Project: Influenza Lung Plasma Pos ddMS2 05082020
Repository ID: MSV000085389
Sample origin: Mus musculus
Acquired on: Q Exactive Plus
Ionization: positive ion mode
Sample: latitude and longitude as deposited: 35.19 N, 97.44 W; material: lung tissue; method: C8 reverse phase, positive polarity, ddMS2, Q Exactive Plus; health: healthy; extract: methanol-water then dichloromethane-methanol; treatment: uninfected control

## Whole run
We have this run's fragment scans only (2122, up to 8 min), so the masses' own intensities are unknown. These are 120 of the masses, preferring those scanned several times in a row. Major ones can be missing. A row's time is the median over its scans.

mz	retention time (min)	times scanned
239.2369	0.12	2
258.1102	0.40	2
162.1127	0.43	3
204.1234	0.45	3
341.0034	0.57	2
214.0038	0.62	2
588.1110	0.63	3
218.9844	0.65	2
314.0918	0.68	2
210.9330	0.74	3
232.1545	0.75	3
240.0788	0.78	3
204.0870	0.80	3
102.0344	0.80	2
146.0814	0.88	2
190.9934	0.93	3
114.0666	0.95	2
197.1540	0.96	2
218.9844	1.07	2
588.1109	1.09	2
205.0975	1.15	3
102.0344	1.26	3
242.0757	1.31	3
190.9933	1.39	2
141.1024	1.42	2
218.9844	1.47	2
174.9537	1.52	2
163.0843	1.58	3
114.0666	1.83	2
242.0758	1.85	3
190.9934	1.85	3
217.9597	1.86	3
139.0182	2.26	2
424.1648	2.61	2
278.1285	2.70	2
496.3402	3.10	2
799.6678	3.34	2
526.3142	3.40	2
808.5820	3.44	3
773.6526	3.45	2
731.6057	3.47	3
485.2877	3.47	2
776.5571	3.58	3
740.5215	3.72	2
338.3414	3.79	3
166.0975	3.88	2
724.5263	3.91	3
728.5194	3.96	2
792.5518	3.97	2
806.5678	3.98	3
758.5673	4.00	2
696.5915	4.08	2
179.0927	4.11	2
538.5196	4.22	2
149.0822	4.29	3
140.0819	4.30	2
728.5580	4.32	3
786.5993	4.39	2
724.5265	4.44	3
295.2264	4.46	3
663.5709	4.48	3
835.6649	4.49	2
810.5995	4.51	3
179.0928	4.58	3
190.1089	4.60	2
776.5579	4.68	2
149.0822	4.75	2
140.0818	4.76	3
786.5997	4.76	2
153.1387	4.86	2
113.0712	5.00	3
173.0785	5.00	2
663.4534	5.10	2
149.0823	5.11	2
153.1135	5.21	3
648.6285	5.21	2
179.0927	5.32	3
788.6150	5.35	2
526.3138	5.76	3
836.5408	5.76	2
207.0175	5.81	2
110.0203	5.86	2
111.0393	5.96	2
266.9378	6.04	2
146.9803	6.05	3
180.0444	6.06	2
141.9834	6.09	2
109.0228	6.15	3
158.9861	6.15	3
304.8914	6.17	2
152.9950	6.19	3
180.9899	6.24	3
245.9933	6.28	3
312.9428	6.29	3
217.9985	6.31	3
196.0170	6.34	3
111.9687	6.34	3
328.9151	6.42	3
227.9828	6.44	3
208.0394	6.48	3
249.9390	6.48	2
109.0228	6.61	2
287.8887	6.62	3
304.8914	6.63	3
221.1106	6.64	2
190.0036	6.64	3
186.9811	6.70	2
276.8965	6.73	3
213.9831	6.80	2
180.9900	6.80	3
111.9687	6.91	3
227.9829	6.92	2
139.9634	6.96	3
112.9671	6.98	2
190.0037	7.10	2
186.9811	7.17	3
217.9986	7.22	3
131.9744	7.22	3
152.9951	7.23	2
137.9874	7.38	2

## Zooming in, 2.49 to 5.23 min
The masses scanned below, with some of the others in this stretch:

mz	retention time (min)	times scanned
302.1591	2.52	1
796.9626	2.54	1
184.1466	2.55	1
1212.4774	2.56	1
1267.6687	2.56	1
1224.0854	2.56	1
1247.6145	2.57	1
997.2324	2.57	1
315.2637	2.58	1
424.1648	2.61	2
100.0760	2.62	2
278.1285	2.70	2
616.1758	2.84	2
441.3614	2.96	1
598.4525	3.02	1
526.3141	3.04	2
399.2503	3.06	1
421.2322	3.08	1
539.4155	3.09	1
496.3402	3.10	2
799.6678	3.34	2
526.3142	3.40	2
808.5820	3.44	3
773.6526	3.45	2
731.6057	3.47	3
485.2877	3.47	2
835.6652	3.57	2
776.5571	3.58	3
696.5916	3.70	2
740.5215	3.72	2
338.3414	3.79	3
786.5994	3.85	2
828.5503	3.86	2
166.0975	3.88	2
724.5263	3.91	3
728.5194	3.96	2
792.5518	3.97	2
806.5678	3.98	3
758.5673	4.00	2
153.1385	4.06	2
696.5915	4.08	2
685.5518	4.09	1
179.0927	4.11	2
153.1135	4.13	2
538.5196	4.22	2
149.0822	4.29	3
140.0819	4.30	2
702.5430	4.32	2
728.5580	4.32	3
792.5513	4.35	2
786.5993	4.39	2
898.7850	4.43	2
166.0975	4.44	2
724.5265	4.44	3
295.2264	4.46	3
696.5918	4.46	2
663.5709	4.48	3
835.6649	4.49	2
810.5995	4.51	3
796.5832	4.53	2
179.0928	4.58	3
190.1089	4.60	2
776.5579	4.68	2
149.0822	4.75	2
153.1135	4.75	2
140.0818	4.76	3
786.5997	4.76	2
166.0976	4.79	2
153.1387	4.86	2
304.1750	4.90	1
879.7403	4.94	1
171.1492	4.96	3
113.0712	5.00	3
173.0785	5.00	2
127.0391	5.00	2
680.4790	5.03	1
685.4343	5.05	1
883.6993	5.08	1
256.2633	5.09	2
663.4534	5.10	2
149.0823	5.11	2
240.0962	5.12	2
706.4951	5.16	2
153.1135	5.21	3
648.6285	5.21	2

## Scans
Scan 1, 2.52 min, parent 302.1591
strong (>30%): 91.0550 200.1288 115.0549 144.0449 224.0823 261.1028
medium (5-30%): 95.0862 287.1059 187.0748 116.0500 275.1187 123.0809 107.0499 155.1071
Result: Best ion formula, uncertain: C14H24NO6+. This ion alone may not settle the call.
Assigned peaks:
  91.0550 C7H7+
  95.0862 C7H11+
  107.0499 C7H7O+
  115.0549 C9H7+
  116.0500 C8H6N+
  123.0809 C8H11O+
  144.0449 C9H6NO+
  155.1071 C9H15O2+
  200.1288 C10H18NO3+

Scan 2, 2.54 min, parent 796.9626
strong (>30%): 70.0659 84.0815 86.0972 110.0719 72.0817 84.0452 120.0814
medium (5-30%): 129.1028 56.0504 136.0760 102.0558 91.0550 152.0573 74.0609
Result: Small ions: 120.0814 C8H10N+, 110.0719 C5H8N3+, 102.0558 C4H8NO2+, 91.0550 C7H7+, 86.0972 C5H12N+, 84.0815 C5H10N+, 84.0452 C4H6NO+, 74.0609 C3H8NO+, 72.0817 C4H10N+, 70.0659 C4H8N+, 56.0504 C3H6N+. Often a marker: 120.0814 (phenylalanine immonium), 110.0719 (histidine immonium), 84.0815 (lysine or pipecolate immonium); isomers are possible.

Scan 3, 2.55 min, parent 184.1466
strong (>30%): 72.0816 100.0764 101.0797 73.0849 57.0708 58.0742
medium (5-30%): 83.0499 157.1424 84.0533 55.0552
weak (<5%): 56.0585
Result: Small ions: 100.0764 C5H10NO+, 83.0499 C5H7O+, 72.0816 C4H10N+, 57.0708 C4H9+, 55.0552 C4H7+.

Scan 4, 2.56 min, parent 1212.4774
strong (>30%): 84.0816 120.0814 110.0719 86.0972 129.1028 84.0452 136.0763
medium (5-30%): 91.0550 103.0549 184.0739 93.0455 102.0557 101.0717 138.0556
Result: Small ions: 138.0556 C7H8NO2+, 120.0814 C8H10N+, 110.0719 C5H8N3+, 103.0549 C8H7+, 102.0557 C4H8NO2+, 101.0717 C4H9N2O+, 93.0455 C5H5N2+, 91.0550 C7H7+, 86.0972 C5H12N+, 84.0816 C5H10N+, 84.0452 C4H6NO+. Often a marker: 120.0814 (phenylalanine immonium), 110.0719 (histidine immonium), 91.0550 (benzyl or tropylium); isomers are possible.

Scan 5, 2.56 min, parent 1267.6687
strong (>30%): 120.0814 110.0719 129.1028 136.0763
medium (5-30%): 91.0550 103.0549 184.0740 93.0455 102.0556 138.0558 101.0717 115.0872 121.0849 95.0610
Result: Small ions: 138.0558 C7H8NO2+, 120.0814 C8H10N+, 115.0872 C5H11N2O+, 110.0719 C5H8N3+, 103.0549 C8H7+, 102.0556 C4H8NO2+, 101.0717 C4H9N2O+, 95.0610 C5H7N2+, 93.0455 C5H5N2+, 91.0550 C7H7+. Often a marker: 120.0814 (phenylalanine immonium), 110.0719 (histidine immonium), 91.0550 (benzyl or tropylium); isomers are possible.

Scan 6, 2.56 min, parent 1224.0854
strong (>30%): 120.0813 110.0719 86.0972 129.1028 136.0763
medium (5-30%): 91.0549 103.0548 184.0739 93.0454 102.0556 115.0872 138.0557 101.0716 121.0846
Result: Small ions: 138.0557 C7H8NO2+, 120.0813 C8H10N+, 115.0872 C5H11N2O+, 110.0719 C5H8N3+, 103.0548 C8H7+, 102.0556 C4H8NO2+, 101.0716 C4H9N2O+, 93.0454 C5H5N2+, 91.0549 C7H7+, 86.0972 C5H12N+. Often a marker: 120.0813 (phenylalanine immonium), 110.0719 (histidine immonium), 91.0549 (benzyl or tropylium); isomers are possible.

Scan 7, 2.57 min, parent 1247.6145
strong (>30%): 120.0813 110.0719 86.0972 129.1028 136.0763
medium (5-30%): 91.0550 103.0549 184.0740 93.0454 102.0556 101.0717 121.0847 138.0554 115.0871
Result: Small ions: 120.0813 C8H10N+, 115.0871 C5H11N2O+, 110.0719 C5H8N3+, 103.0549 C8H7+, 102.0556 C4H8NO2+, 101.0717 C4H9N2O+, 93.0454 C5H5N2+, 91.0550 C7H7+, 86.0972 C5H12N+. Often a marker: 120.0813 (phenylalanine immonium), 110.0719 (histidine immonium), 91.0550 (benzyl or tropylium); isomers are possible.

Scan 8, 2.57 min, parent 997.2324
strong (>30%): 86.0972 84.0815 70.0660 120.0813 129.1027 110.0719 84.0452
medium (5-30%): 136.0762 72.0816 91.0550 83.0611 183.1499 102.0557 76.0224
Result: Small ions: 120.0813 C8H10N+, 110.0719 C5H8N3+, 102.0557 C4H8NO2+, 91.0550 C7H7+, 86.0972 C5H12N+, 84.0815 C5H10N+, 84.0452 C4H6NO+, 83.0611 C4H7N2+, 72.0816 C4H10N+, 70.0660 C4H8N+. Often a marker: 120.0813 (phenylalanine immonium), 110.0719 (histidine immonium), 86.0972 (leucine or isoleucine immonium); isomers are possible.

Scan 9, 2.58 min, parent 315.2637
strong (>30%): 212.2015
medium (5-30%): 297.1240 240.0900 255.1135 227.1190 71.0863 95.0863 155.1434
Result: [M+H]+ of C17H34N2O3; best candidate, uncertain: 2-[3-(decanoylamino)propyl-dimethylazaniumyl]acetate, CCCCCCCCCC(=O)NCCC[N+](C)(C)CC(=O)[O-]. Class: Carboxylic acids and derivatives.
Candidates for C17H34N2O3 [M+H]+, with the chance of each:
  2-[3-(decanoylamino)propyl-dimethylazaniumyl]acetate, CCCCCCCCCC(=O)NCCC[N+](C)(C)CC(=O)[O-], p=0.62
  other, p=0.38
Assigned peaks:
  71.0863 C5H11+
  95.0863 C7H11+
  155.1434 C10H19O+
  212.2015 C13H26NO+

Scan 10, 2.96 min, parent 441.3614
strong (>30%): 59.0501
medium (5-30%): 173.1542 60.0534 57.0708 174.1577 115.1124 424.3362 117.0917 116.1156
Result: Ion C22H50NO7+, likely [M+NH4]+ of C22H46O7; structure open. Class: Organooxygen compounds. What was isolated is the M+1 isotope of that ion.

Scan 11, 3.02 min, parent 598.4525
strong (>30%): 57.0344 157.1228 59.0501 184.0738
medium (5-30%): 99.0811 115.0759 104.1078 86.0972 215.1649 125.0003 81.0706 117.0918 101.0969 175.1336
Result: Small ions: 117.0918 C6H13O2+, 115.0759 C6H11O2+, 104.1078 C5H14NO+, 101.0969 C6H13O+, 99.0811 C6H11O+, 86.0972 C5H12N+, 81.0706 C6H9+, 59.0501 C3H7O+, 57.0344 C3H5O+. Often a marker: 104.1078 (choline); isomers are possible. Ranked ion formulas (unconfirmed): C30H64NO10+, score 0.42.

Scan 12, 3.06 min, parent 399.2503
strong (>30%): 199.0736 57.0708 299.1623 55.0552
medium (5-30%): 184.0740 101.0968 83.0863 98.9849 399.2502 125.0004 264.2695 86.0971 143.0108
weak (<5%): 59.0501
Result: Tri(butoxyethyl)phosphate, C18H39O7P, [M+H]+, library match (level 2). SMILES CCCCOCCOP(=O)(OCCOCCCC)OCCOCCCC. Class: Organic acids and derivatives > Organic phosphoric acids and derivatives.
Assigned peaks:
  55.0552 C4H7+
  57.0708 C4H9+
  59.0501 C3H7O+
  83.0863 C6H11+
  98.9849 H4O4P+
  101.0968 C6H13O+
  125.0004 C2H6O4P+
  143.0108 C2H8O5P+
  199.0736 C6H16O5P+
  299.1623 C12H28O6P+
  399.2502 precursor

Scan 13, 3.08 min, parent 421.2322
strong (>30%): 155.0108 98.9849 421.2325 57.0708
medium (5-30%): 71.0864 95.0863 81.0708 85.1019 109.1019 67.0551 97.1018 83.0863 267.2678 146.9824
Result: Elutes with scan 12, and the two masses fit one molecule, C18H39O7P, as [M+H]+ there and [M+Na]+ here. Without that clue: Small ions: 109.1019 C8H13+, 97.1018 C7H13+, 95.0863 C7H11+, 85.1019 C6H13+, 83.0863 C6H11+, 81.0708 C6H9+, 71.0864 C5H11+, 67.0551 C5H7+, 57.0708 C4H9+. Ranked ion formulas (unconfirmed): C18H39NaO7P+, score 0.17.

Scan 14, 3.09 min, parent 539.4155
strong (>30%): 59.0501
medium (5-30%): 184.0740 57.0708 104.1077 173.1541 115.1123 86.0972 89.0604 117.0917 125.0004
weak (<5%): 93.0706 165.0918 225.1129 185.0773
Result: Small ions: 117.0917 C6H13O2+, 115.1123 C7H15O+, 104.1077 C5H14NO+, 89.0604 C4H9O2+, 86.0972 C5H12N+, 59.0501 C3H7O+, 57.0708 C4H9+. Often a marker: 104.1077 (choline); isomers are possible.

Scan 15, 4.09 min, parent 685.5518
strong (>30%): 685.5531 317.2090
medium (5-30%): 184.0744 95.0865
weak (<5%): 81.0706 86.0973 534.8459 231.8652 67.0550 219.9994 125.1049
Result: Small ions: 95.0865 C7H11+, 86.0973 C5H12N+, 81.0706 C6H9+, 67.0550 C5H7+. Ranked ion formulas (unconfirmed): C42H73N2O5+, score 0.24.

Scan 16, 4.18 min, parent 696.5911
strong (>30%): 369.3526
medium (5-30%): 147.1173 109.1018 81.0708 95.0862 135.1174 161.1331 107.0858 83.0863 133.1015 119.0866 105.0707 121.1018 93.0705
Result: Ion C45H78NO4+, likely [M+NH4]+ of C45H74O4; structure open. Class: Steroids and steroid derivatives.
Assigned peaks:
  81.0708 C6H9+
  83.0863 C6H11+
  93.0705 C7H9+
  95.0862 C7H11+
  105.0707 C8H9+
  107.0858 C8H11+
  109.1018 C8H13+
  119.0866 C9H11+
  121.1018 C9H13+
  133.1015 C10H13+
  135.1174 C10H15+
  147.1173 C11H15+
  161.1331 C12H17+
  369.3526 C27H45+

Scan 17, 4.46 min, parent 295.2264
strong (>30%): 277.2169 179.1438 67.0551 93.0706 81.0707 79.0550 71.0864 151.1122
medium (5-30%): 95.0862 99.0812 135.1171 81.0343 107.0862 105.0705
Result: A weak lead: FA 18:3;O, C18H30O3, [M+H]+.
Assigned peaks:
  67.0551 C5H7+
  71.0864 C5H11+
  79.0550 C6H7+
  81.0343 C5H5O+
  81.0707 C6H9+
  93.0706 C7H9+
  95.0862 C7H11+
  99.0812 C6H11O+
  105.0705 C8H9+
  107.0862 C8H11+
  135.1171 C10H15+
  151.1122 C10H15O+
  179.1438 C12H19O+
  277.2169 C18H29O2+

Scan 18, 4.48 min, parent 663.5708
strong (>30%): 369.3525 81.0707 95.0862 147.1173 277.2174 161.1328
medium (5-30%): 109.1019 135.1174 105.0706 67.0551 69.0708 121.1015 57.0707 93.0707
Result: Ion C45H75O3+, likely [M+H]+ of C45H74O3; structure open. Class: Steroids and steroid derivatives.
Assigned peaks:
  57.0707 C4H9+
  67.0551 C5H7+
  69.0708 C5H9+
  81.0707 C6H9+
  93.0707 C7H9+
  95.0862 C7H11+
  105.0706 C8H9+
  109.1019 C8H13+
  121.1015 C9H13+
  135.1174 C10H15+
  147.1173 C11H15+
  161.1328 C12H17+
  277.2174 C18H29O2+
  369.3525 C27H45+

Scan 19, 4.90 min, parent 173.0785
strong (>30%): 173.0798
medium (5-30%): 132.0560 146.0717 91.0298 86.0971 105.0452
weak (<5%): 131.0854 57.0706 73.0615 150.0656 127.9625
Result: Small ions: 105.0452 C6H5N2+, 57.0706 C4H9+.

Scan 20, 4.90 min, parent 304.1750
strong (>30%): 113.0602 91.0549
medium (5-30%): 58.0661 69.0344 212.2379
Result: [M+NH4]+ of C14H22O6, probably C=C(C)C(=O)OCCOCCOCCOC(=O)C(=C)C. Class: Carboxylic acids and derivatives.
Candidates for C14H22O6 [M+NH4]+, with the chance of each:
  C=C(C)C(=O)OCCOCCOCCOC(=O)C(=C)C, p=0.75
  other, p=0.25
Assigned peaks:
  69.0344 C4H5O+
  91.0549 C7H7+
  113.0602 C6H9O2+

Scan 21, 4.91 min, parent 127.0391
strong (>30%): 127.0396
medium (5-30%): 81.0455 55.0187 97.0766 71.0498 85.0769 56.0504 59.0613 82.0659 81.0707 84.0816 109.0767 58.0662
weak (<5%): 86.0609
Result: Small ions: 81.0455 C4H5N2+, 71.0498 C4H7O+, 55.0187 C3H3O+.

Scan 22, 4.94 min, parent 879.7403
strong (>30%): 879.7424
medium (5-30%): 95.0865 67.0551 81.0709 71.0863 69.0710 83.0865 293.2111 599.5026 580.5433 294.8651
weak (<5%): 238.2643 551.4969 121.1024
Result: Ion C55H100NaO6+, likely [M+Na]+ of C55H100O6; structure open. Class: Glycerolipids. This scan alone may not settle the call.
Assigned peaks:
  67.0551 C5H7+
  69.0710 C5H9+
  71.0863 C5H11+
  81.0709 C6H9+
  83.0865 C6H11+
  95.0865 C7H11+
  121.1024 C9H13+
  293.2111 C16H30NaO3+
  599.5026 C37H68NaO4+
  879.7424 precursor

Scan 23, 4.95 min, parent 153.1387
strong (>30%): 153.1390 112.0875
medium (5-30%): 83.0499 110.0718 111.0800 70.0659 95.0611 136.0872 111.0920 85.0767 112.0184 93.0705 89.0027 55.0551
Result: Best ion formula, uncertain: C9H17N2+. This scan alone may not settle the call.

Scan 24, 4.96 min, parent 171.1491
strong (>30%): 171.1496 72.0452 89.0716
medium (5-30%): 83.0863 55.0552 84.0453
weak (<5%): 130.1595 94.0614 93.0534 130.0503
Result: [M+H]+ of C9H18N2O; best candidate, uncertain: 3-Cyclohexyl-1,1-dimethylurea, CN(C)C(=O)NC1CCCCC1.
Candidates for C9H18N2O [M+H]+, with the chance of each:
  3-Cyclohexyl-1,1-dimethylurea, CN(C)C(=O)NC1CCCCC1, p=0.54
  other, p=0.46
Assigned peaks:
  55.0552 C4H7+
  72.0452 C3H6NO+
  83.0863 C6H11+
  84.0453 C4H6NO+
  89.0716 C3H9N2O+
  171.1496 precursor

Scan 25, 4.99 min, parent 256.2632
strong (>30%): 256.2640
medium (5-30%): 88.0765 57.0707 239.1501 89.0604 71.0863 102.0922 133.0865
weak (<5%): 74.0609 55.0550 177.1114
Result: Likely Palmitamide, CCCCCCCCCCCCCCCC(N)=O or a close isomer (C16H33NO, [M+H]+). Class: Fatty Acyls.
Assigned peaks:
  55.0550 C4H7+
  57.0707 C4H9+
  71.0863 C5H11+
  74.0609 C3H8NO+
  88.0765 C4H10NO+
  102.0922 C5H12NO+
  256.2640 precursor

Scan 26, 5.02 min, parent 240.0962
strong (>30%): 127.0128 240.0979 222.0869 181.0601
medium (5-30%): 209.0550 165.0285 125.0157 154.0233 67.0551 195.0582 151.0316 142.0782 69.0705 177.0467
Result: Best ion formula, uncertain: C13H17ClNO+. What was isolated is the M+2 isotope of that ion.

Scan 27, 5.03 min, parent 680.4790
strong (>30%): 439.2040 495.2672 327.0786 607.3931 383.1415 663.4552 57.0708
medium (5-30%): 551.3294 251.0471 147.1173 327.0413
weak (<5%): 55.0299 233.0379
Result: [M+NH4]+ of C42H63O4P, probably Tris(2,4-di-tert-butylphenyl)phosphate, CC(C)(C)c1ccc(OP(=O)(Oc2ccc(C(C)(C)C)cc2C(C)(C)C)Oc2ccc(C(C)(C)C)cc2C(C)(C)C)c(C(C)(C)C)c1. Class: Organic phosphoric acids and derivatives.
Candidates for C42H63O4P [M+NH4]+, with the chance of each:
  Tris(2,4-di-tert-butylphenyl)phosphate, CC(C)(C)c1ccc(OP(=O)(Oc2ccc(C(C)(C)C)cc2C(C)(C)C)Oc2ccc(C(C)(C)C)cc2C(C)(C)C)c(C(C)(C)C)c1, p=0.71
  other, p=0.29
Assigned peaks:
  57.0708 C4H9+
  147.1173 C11H15+
  233.0379 C12H10O3P+
  251.0471 C12H12O4P+
  327.0786 C18H16O4P+
  383.1415 C22H24O4P+
  439.2040 C26H32O4P+
  495.2672 C30H40O4P+
  551.3294 C34H48O4P+
  607.3931 C38H56O4P+
  663.4552 C42H64O4P+

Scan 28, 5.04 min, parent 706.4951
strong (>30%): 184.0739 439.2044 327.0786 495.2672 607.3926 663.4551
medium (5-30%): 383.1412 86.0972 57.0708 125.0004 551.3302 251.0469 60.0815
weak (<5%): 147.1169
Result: Small ions: 86.0972 C5H12N+, 60.0815 C3H10N+, 57.0708 C4H9+.

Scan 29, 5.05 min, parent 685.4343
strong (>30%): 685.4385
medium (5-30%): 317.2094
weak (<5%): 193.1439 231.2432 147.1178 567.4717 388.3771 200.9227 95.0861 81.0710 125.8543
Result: Appears at about the same time as scan 27, and together they fit one molecule, C42H63O4P, as [M+NH4]+ there and [M+Na]+ here. The ion is then C42H63NaO4P+.

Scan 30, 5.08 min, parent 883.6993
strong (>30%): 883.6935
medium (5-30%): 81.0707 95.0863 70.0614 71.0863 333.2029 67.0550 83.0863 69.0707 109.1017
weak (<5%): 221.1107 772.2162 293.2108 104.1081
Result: Small ions: 109.1017 C8H13+, 104.1081 C5H14NO+, 95.0863 C7H11+, 83.0863 C6H11+, 81.0707 C6H9+, 71.0863 C5H11+, 69.0707 C5H9+, 67.0550 C5H7+. Often a marker: 104.1081 (choline); isomers are possible.

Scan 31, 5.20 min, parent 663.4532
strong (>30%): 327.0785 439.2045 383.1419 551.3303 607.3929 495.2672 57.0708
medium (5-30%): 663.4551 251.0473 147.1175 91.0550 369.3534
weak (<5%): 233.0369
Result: Comes out with scan 27, and the two masses fit one molecule, C42H63O4P, as [M+NH4]+ there and [M+H]+ here. From this scan alone: Neutral losses: C4H8 to 607.3929. Small ions: 147.1175 C11H15+, 91.0550 C7H7+, 57.0708 C4H9+.

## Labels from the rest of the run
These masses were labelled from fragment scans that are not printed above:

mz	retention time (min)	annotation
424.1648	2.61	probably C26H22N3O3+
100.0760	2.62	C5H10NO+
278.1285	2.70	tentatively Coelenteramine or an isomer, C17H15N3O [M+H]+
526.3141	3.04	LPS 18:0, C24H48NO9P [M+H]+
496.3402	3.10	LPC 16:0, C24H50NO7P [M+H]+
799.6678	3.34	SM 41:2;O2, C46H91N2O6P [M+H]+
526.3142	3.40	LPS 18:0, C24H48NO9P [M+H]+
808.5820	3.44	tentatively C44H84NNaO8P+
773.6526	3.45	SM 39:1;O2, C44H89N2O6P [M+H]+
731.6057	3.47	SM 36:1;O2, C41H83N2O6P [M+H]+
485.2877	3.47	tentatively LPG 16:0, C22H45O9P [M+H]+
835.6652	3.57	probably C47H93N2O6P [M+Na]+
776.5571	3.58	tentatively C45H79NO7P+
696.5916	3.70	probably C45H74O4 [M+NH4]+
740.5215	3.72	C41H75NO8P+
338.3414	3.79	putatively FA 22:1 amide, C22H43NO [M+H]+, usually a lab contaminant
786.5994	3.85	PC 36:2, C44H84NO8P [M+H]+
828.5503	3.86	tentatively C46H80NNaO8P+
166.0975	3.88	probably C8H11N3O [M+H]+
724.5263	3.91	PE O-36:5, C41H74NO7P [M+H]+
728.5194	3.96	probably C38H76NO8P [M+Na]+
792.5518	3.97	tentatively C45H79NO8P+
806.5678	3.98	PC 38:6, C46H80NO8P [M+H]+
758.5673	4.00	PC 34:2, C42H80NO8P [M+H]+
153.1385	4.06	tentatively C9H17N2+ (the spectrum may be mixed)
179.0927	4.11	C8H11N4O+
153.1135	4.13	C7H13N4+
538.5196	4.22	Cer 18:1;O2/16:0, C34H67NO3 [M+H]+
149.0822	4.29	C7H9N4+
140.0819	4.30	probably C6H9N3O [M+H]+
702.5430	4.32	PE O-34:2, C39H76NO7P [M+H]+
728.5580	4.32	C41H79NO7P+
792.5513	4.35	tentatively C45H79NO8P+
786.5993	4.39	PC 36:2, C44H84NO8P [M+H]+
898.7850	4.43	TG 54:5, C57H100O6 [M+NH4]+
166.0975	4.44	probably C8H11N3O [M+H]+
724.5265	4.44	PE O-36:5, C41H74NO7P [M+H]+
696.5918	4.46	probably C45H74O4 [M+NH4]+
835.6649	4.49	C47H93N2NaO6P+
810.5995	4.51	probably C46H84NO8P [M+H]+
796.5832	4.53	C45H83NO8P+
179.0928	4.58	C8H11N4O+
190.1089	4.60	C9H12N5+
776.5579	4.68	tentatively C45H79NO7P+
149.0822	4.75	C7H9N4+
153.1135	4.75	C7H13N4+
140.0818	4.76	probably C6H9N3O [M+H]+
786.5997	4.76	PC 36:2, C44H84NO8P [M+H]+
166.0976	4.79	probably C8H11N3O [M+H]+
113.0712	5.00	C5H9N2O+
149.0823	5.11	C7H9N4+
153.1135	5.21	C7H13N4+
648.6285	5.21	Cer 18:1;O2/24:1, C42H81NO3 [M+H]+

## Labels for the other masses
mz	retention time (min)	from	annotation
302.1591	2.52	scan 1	tentatively C14H24NO6+
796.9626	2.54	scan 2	not assigned
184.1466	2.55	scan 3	not assigned
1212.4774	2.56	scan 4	not assigned
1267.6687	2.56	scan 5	not assigned
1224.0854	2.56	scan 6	not assigned
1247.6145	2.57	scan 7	not assigned
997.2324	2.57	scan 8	not assigned
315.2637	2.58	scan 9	tentatively 2-[3-(decanoylamino)propyl-dimethylazaniumyl]acetate, C17H34N2O3 [M+H]+, usually a lab contaminant
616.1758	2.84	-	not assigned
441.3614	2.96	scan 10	perhaps an isotope peak of C22H50NO7+
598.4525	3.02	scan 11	not assigned
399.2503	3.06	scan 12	putatively Tri(butoxyethyl)phosphate, C18H39O7P [M+H]+, usually a lab contaminant
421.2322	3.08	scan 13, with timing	probably [M+Na]+ of the molecule that gives 399.2503 (putatively Tri(butoxyethyl)phosphate), usually a lab contaminant
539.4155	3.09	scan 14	not assigned
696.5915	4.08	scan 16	probably C45H74O4 [M+NH4]+
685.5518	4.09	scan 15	not assigned
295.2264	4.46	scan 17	tentatively FA 18:3;O, C18H30O3 [M+H]+
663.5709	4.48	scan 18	probably C45H74O3 [M+H]+
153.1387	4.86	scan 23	tentatively C9H17N2+
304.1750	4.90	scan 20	likely C=C(C)C(=O)OCCOCCOCCOC(=O)C(=C)C, C14H22O6 [M+NH4]+, usually a lab contaminant
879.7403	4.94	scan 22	probably C55H100O6 [M+Na]+
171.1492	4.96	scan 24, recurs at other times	tentatively 3-Cyclohexyl-1,1-dimethylurea, C9H18N2O [M+H]+ (perhaps background, or a peak's tail)
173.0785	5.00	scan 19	not assigned
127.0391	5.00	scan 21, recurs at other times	not assigned (perhaps background, or a peak's tail)
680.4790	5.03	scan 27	likely Tris(2,4-di-tert-butylphenyl)phosphate, C42H63O4P [M+NH4]+, usually a lab contaminant
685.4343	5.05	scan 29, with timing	probably [M+Na]+ of the molecule that gives 680.4790 (likely Tris(2,4-di-tert-butylphenyl)phosphate), usually a lab contaminant
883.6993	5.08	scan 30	not assigned
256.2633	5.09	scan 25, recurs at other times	likely Palmitamide or an isomer, C16H33NO [M+H]+, usually a lab contaminant (perhaps background, or a peak's tail)
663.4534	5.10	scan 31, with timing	probably [M+H]+ of the molecule that gives 680.4790 (likely Tris(2,4-di-tert-butylphenyl)phosphate), usually a lab contaminant
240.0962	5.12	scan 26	perhaps an isotope peak of C13H17ClNO+
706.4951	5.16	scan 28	not assigned

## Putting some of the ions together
- At 3.06 min, 2 masses probably come from one molecule, putatively Tri(butoxyethyl)phosphate (C18H39O7P), usually a lab contaminant: 399.2503 [M+H]+ and 421.2322 [M+Na]+.
- At 5.03 min, 3 masses probably come from one molecule, likely Tris(2,4-di-tert-butylphenyl)phosphate (C42H63O4P), usually a lab contaminant: 680.4790 [M+NH4]+, 663.4534 [M+H]+ and 685.4343 [M+Na]+.